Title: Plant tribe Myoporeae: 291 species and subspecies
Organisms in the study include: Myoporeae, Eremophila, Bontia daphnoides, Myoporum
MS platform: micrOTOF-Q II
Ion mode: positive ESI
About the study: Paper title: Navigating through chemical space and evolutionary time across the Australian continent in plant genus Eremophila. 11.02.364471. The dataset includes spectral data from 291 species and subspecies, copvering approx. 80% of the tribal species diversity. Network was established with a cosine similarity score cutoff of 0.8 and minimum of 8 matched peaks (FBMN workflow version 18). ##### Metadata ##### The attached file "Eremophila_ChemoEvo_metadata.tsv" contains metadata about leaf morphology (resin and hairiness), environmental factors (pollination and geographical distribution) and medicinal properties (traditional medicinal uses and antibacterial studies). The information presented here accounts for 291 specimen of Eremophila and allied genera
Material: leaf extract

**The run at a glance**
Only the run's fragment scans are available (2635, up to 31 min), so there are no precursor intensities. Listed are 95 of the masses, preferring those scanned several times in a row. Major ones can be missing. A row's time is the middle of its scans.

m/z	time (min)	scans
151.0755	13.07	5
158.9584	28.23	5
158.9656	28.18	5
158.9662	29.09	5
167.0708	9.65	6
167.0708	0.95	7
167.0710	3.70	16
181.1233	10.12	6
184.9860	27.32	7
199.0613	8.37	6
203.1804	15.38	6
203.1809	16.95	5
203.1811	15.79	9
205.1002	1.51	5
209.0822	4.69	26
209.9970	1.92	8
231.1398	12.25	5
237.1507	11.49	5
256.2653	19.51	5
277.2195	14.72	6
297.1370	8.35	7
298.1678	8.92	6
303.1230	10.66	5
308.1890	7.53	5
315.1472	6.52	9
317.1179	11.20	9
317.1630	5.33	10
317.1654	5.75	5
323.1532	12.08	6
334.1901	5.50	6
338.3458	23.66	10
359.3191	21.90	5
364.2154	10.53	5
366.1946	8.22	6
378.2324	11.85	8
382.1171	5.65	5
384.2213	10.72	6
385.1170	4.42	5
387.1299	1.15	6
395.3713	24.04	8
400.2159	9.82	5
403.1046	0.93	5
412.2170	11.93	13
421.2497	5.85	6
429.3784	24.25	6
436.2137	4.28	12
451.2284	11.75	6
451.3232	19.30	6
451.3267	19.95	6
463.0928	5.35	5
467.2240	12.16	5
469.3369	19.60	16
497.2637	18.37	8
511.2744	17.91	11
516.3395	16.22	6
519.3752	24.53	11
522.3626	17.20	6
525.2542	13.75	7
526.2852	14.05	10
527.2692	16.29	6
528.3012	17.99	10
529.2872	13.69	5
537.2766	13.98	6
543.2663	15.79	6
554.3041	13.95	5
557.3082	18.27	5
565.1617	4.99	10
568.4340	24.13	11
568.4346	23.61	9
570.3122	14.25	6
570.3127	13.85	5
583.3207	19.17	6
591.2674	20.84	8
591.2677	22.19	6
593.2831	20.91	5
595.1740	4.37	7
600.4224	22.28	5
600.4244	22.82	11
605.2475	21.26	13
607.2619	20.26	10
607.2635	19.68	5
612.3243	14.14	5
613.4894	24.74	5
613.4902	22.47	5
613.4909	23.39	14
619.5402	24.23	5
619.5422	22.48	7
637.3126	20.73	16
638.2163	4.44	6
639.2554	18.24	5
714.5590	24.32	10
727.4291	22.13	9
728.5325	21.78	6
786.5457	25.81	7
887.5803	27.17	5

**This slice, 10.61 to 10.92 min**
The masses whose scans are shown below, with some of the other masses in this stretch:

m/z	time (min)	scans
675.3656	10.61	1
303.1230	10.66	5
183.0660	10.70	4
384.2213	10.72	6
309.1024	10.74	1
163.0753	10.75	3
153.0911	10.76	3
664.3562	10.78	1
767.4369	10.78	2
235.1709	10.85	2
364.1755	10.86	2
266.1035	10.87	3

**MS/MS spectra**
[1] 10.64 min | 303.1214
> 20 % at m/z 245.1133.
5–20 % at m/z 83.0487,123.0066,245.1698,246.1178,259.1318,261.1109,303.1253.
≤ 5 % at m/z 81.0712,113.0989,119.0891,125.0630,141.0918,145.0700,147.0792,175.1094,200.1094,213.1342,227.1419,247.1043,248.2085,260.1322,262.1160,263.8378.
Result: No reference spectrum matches. Formula: undetermined.

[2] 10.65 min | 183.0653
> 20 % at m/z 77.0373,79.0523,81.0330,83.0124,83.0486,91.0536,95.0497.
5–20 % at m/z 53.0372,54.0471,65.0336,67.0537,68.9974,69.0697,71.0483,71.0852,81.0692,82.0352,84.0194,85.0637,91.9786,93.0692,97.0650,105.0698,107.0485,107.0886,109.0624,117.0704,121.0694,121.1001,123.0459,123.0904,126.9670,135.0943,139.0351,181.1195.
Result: Composition C9H11O4+; not identified further. Estimated probability 0.99.
Peak formulas, by exact mass:
- 53.0372 C4H5+
- 67.0537 C5H7+
- 68.9974 C3HO2+
- 69.0697 C5H9+
- 71.0483 C4H7O+
- 77.0373 C6H5+
- 81.0330 C5H5O+
- 81.0692 C6H9+
- 83.0124 C4H3O2+
- 83.0486 C5H7O+
- 85.0637 C5H9O+
- 91.0536 C7H7+
- 93.0692 C7H9+
- 95.0497 C6H7O+
- 97.0650 C6H9O+
- 105.0698 C8H9+
- 107.0485 C7H7O+

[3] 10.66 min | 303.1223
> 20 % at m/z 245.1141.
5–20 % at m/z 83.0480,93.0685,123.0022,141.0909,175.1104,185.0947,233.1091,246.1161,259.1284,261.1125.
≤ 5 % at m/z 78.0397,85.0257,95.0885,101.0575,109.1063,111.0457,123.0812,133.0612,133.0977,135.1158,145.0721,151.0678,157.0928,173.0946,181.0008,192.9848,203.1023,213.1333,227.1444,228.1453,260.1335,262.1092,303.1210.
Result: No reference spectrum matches. Formula: undetermined. Mass differences fit CO2 to 259.1284.

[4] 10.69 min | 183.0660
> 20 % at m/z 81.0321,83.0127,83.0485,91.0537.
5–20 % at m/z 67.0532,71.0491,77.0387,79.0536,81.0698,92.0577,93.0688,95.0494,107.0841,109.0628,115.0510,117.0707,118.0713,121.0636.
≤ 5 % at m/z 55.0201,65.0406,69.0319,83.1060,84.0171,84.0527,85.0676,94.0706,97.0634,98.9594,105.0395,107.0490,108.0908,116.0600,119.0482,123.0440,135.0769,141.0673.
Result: Composition C9H11O4+; not identified further. Estimated probability 0.99.
Peak formulas, by exact mass:
- 67.0532 C5H7+
- 71.0491 C4H7O+
- 77.0387 C6H5+
- 79.0536 C6H7+
- 81.0321 C5H5O+
- 81.0698 C6H9+
- 83.0127 C4H3O2+
- 83.0485 C5H7O+
- 91.0537 C7H7+
- 93.0688 C7H9+
- 95.0494 C6H7O+
- 121.0636 C8H9O+
- 123.0440 C7H7O2+

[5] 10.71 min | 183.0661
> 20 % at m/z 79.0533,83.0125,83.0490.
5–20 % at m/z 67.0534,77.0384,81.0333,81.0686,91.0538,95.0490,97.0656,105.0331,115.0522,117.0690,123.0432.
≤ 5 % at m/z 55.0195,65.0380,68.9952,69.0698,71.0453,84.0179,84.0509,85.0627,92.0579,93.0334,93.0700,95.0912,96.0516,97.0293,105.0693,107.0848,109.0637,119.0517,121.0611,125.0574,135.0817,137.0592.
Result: Composition C9H11O4+; not identified further. Estimated probability 0.99.
Peak formulas, by exact mass:
- 67.0534 C5H7+
- 77.0384 C6H5+
- 79.0533 C6H7+
- 81.0333 C5H5O+
- 81.0686 C6H9+
- 83.0125 C4H3O2+
- 83.0490 C5H7O+
- 91.0538 C7H7+
- 93.0700 C7H9+
- 95.0490 C6H7O+
- 97.0293 C5H5O2+
- 97.0656 C6H9O+
- 105.0331 C7H5O+
- 105.0693 C8H9+
- 123.0432 C7H7O2+

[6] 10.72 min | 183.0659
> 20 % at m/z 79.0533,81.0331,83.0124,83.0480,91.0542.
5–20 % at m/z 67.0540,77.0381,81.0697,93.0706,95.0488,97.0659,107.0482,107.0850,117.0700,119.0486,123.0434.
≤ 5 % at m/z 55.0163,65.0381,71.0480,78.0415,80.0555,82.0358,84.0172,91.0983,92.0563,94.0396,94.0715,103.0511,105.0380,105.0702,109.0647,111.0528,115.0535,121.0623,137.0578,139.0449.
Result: Composition C9H11O4+; not identified further. Estimated probability 0.99.
Peak formulas, by exact mass:
- 65.0381 C5H5+
- 67.0540 C5H7+
- 77.0381 C6H5+
- 79.0533 C6H7+
- 81.0331 C5H5O+
- 81.0697 C6H9+
- 83.0124 C4H3O2+
- 83.0480 C5H7O+
- 91.0542 C7H7+
- 93.0706 C7H9+
- 95.0488 C6H7O+
- 97.0659 C6H9O+
- 107.0482 C7H7O+
- 109.0647 C7H9O+
- 119.0486 C8H7O+
- 123.0434 C7H7O2+

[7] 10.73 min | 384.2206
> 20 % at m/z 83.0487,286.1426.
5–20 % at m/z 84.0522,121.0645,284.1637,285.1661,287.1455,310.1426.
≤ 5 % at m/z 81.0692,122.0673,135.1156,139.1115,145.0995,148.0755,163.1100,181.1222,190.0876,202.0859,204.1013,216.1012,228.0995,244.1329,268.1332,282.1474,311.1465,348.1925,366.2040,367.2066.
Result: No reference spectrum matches. Tentative formulas, best first: C23H30NO4+ 0.32.

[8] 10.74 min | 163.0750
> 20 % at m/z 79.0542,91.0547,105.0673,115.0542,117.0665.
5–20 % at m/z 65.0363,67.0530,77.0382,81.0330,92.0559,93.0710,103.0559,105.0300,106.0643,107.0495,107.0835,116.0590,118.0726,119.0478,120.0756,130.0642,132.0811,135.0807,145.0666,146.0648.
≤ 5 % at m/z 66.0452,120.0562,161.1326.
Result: Composition C10H11O2+; not identified further. Estimated probability 1.00.
Peak formulas, by exact mass:
- 67.0530 C5H7+
- 77.0382 C6H5+
- 79.0542 C6H7+
- 81.0330 C5H5O+
- 91.0547 C7H7+
- 93.0710 C7H9+
- 107.0495 C7H7O+
- 115.0542 C9H7+
- 119.0478 C8H7O+
- 135.0807 C9H11O+

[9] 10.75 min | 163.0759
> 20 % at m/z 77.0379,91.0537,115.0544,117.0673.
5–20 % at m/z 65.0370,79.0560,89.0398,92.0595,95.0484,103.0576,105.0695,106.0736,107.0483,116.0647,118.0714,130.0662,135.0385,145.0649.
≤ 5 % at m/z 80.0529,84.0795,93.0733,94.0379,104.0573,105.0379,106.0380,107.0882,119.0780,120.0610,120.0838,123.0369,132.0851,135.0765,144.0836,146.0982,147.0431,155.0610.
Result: Composition C10H11O2+; not identified further. Estimated probability 1.00.
Peak formulas, by exact mass:
- 65.0370 C5H5+
- 77.0379 C6H5+
- 89.0398 C7H5+
- 91.0537 C7H7+
- 95.0484 C6H7O+
- 105.0695 C8H9+
- 107.0483 C7H7O+
- 115.0544 C9H7+
- 145.0649 C10H9O+
- 147.0431 C9H7O2+

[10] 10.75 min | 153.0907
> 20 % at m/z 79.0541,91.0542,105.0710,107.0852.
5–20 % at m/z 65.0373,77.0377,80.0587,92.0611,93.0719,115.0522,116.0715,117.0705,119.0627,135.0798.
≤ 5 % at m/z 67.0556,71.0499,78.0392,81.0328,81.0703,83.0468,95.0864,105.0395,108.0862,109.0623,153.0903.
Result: Composition C9H13O2+; not identified further. Estimated probability 0.99.
Peak formulas, by exact mass:
- 65.0373 C5H5+
- 77.0377 C6H5+
- 79.0541 C6H7+
- 81.0328 C5H5O+
- 81.0703 C6H9+
- 91.0542 C7H7+
- 105.0710 C8H9+
- 107.0852 C8H11+
- 117.0705 C9H9+
- 135.0798 C9H11O+
- 153.0903 C9H13O2+ precursor

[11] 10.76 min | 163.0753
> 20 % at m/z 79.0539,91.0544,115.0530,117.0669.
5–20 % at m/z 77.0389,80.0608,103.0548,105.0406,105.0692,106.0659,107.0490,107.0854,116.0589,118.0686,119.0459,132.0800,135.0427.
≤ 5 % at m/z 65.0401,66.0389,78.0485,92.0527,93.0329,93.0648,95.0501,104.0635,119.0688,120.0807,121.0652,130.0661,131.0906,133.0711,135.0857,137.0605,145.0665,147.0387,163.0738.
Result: Composition C10H11O2+; not identified further. Estimated probability 1.00.
Peak formulas, by exact mass:
- 77.0389 C6H5+
- 79.0539 C6H7+
- 91.0544 C7H7+
- 95.0501 C6H7O+
- 103.0548 C8H7+
- 105.0692 C8H9+
- 107.0490 C7H7O+
- 107.0854 C8H11+
- 115.0530 C9H7+
- 135.0427 C8H7O2+
- 163.0738 C10H11O2+ precursor

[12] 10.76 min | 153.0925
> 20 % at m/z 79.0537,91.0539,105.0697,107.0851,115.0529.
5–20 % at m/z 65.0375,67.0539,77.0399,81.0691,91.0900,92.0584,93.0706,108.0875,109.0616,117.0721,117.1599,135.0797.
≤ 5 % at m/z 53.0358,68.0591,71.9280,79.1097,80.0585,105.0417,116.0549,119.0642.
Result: Composition C9H13O2+; not identified further. Estimated probability 0.99.
Peak formulas, by exact mass:
- 65.0375 C5H5+
- 67.0539 C5H7+
- 77.0399 C6H5+
- 79.0537 C6H7+
- 81.0691 C6H9+
- 91.0539 C7H7+
- 93.0706 C7H9+
- 105.0697 C8H9+
- 107.0851 C8H11+
- 135.0797 C9H11O+

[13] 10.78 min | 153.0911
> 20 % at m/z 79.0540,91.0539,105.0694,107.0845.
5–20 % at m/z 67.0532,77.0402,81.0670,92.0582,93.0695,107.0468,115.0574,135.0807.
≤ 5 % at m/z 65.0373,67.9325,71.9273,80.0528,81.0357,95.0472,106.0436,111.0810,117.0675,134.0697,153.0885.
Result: Composition C9H13O2+; not identified further. Estimated probability 0.99.
Peak formulas, by exact mass:
- 67.0532 C5H7+
- 79.0540 C6H7+
- 91.0539 C7H7+
- 93.0695 C7H9+
- 105.0694 C8H9+
- 107.0845 C8H11+
- 135.0807 C9H11O+

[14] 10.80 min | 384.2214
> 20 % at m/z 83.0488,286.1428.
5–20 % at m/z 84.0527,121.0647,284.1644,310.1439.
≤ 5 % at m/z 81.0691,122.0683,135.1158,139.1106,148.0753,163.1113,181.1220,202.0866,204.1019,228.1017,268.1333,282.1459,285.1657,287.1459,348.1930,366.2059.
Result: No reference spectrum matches. Tentative formulas, best first: C23H30NO4+ 0.26.

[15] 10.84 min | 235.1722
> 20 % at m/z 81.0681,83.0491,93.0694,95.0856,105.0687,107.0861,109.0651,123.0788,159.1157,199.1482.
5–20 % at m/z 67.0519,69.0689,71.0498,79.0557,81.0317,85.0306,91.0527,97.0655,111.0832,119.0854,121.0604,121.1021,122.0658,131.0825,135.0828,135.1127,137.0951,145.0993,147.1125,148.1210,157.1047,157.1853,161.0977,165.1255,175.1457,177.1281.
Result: Best formula C15H22O2 as [M+H]+; not identified further.
Peak formulas, by exact mass:
- 69.0689 C5H9+
- 71.0498 C4H7O+
- 81.0317 C5H5O+
- 81.0681 C6H9+
- 83.0491 C5H7O+
- 91.0527 C7H7+
- 93.0694 C7H9+
- 95.0856 C7H11+
- 97.0655 C6H9O+
- 105.0687 C8H9+
- 107.0861 C8H11+
- 109.0651 C7H9O+
- 119.0854 C9H11+
- 121.1021 C9H13+
- 123.0788 C8H11O+
- 137.0951 C9H13O+
- 145.0993 C11H13+
- 159.1157 C12H15+
- 165.1255 C11H17O+
- 177.1281 C12H17O+
- 199.1482 C15H19+

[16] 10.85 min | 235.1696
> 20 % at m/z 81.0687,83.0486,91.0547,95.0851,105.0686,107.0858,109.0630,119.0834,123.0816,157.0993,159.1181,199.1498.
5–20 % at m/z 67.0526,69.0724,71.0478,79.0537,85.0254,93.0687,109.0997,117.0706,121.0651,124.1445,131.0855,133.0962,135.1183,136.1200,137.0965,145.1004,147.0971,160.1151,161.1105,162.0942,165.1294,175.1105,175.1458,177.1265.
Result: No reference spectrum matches. Formula: undetermined. Mass differences fit C2H4O2 to 175.1458. Small ions: 131.0855 C10H11+, 123.0816 C8H11O+, 107.0858 C8H11+, 91.0547 C7H7+.

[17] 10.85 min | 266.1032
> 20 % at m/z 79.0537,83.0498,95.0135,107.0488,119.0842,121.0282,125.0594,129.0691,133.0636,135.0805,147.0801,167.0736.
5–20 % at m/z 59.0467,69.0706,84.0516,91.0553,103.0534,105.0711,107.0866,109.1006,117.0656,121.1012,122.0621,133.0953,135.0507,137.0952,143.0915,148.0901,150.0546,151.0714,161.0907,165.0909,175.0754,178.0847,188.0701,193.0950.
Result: Best ion formula, uncertain: C13H16NO5+. Estimated probability 0.53.
Peak formulas, by exact mass:
- 69.0706 C5H9+
- 79.0537 C6H7+
- 83.0498 C5H7O+
- 91.0553 C7H7+
- 95.0135 C5H3O2+
- 103.0534 C8H7+
- 105.0711 C8H9+
- 107.0488 C7H7O+
- 107.0866 C8H11+
- 109.1006 C8H13+
- 119.0842 C9H11+
- 121.0282 C7H5O2+
- 121.1012 C9H13+
- 125.0594 C7H9O2+
- 129.0691 C10H9+
- 133.0636 C9H9O+
- 135.0805 C9H11O+
- 137.0952 C9H13O+
- 147.0801 C10H11O+
- 150.0546 C8H8NO2+
- 165.0909 C10H13O2+
- 175.0754 C11H11O2+
- 178.0847 C10H12NO2+
- 188.0701 C11H10NO2+

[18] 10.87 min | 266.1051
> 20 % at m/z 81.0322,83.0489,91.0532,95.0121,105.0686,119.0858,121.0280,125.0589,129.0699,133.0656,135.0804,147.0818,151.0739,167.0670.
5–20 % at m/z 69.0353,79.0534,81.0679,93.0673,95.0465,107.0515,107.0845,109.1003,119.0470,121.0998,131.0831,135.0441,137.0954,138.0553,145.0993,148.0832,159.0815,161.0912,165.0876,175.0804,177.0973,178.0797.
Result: Best ion formula, uncertain: C13H16NO5+. Estimated probability 0.53.
Peak formulas, by exact mass:
- 79.0534 C6H7+
- 81.0322 C5H5O+
- 83.0489 C5H7O+
- 91.0532 C7H7+
- 95.0121 C5H3O2+
- 105.0686 C8H9+
- 107.0845 C8H11+
- 109.1003 C8H13+
- 119.0858 C9H11+
- 121.0280 C7H5O2+
- 121.0998 C9H13+
- 125.0589 C7H9O2+
- 129.0699 C10H9+
- 133.0656 C9H9O+
- 135.0441 C8H7O2+
- 135.0804 C9H11O+
- 137.0954 C9H13O+
- 138.0553 C7H8NO2+
- 145.0993 C11H13+
- 151.0739 C9H11O2+
- 159.0815 C11H11O+

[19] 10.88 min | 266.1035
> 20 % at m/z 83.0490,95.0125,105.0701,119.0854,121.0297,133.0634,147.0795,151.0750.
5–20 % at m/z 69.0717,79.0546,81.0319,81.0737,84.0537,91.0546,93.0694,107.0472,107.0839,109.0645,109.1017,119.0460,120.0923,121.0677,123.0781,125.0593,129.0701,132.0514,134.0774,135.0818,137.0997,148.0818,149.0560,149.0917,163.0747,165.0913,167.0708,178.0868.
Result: Best ion formula, uncertain: C13H16NO5+. Estimated probability 0.53.
Peak formulas, by exact mass:
- 79.0546 C6H7+
- 81.0319 C5H5O+
- 83.0490 C5H7O+
- 91.0546 C7H7+
- 93.0694 C7H9+
- 95.0125 C5H3O2+
- 105.0701 C8H9+
- 107.0839 C8H11+
- 109.0645 C7H9O+
- 109.1017 C8H13+
- 119.0854 C9H11+
- 125.0593 C7H9O2+
- 129.0701 C10H9+
- 133.0634 C9H9O+
- 147.0795 C10H11O+
- 151.0750 C9H11O2+
- 163.0747 C10H11O2+
- 165.0913 C10H13O2+
- 167.0708 C9H11O3+
- 178.0868 C10H12NO2+

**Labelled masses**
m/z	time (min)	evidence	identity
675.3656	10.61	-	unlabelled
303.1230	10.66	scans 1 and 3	unlabelled
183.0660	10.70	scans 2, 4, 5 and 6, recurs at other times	C9H11O4+ (perhaps background, or a peak's tail)
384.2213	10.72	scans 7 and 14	unlabelled
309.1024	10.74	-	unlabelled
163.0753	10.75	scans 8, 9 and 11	C10H11O2+
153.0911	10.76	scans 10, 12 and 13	C9H13O2+
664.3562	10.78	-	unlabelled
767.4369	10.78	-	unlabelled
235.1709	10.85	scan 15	probably C15H22O2 [M+H]+
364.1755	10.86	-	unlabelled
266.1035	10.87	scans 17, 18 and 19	tentatively C13H16NO5+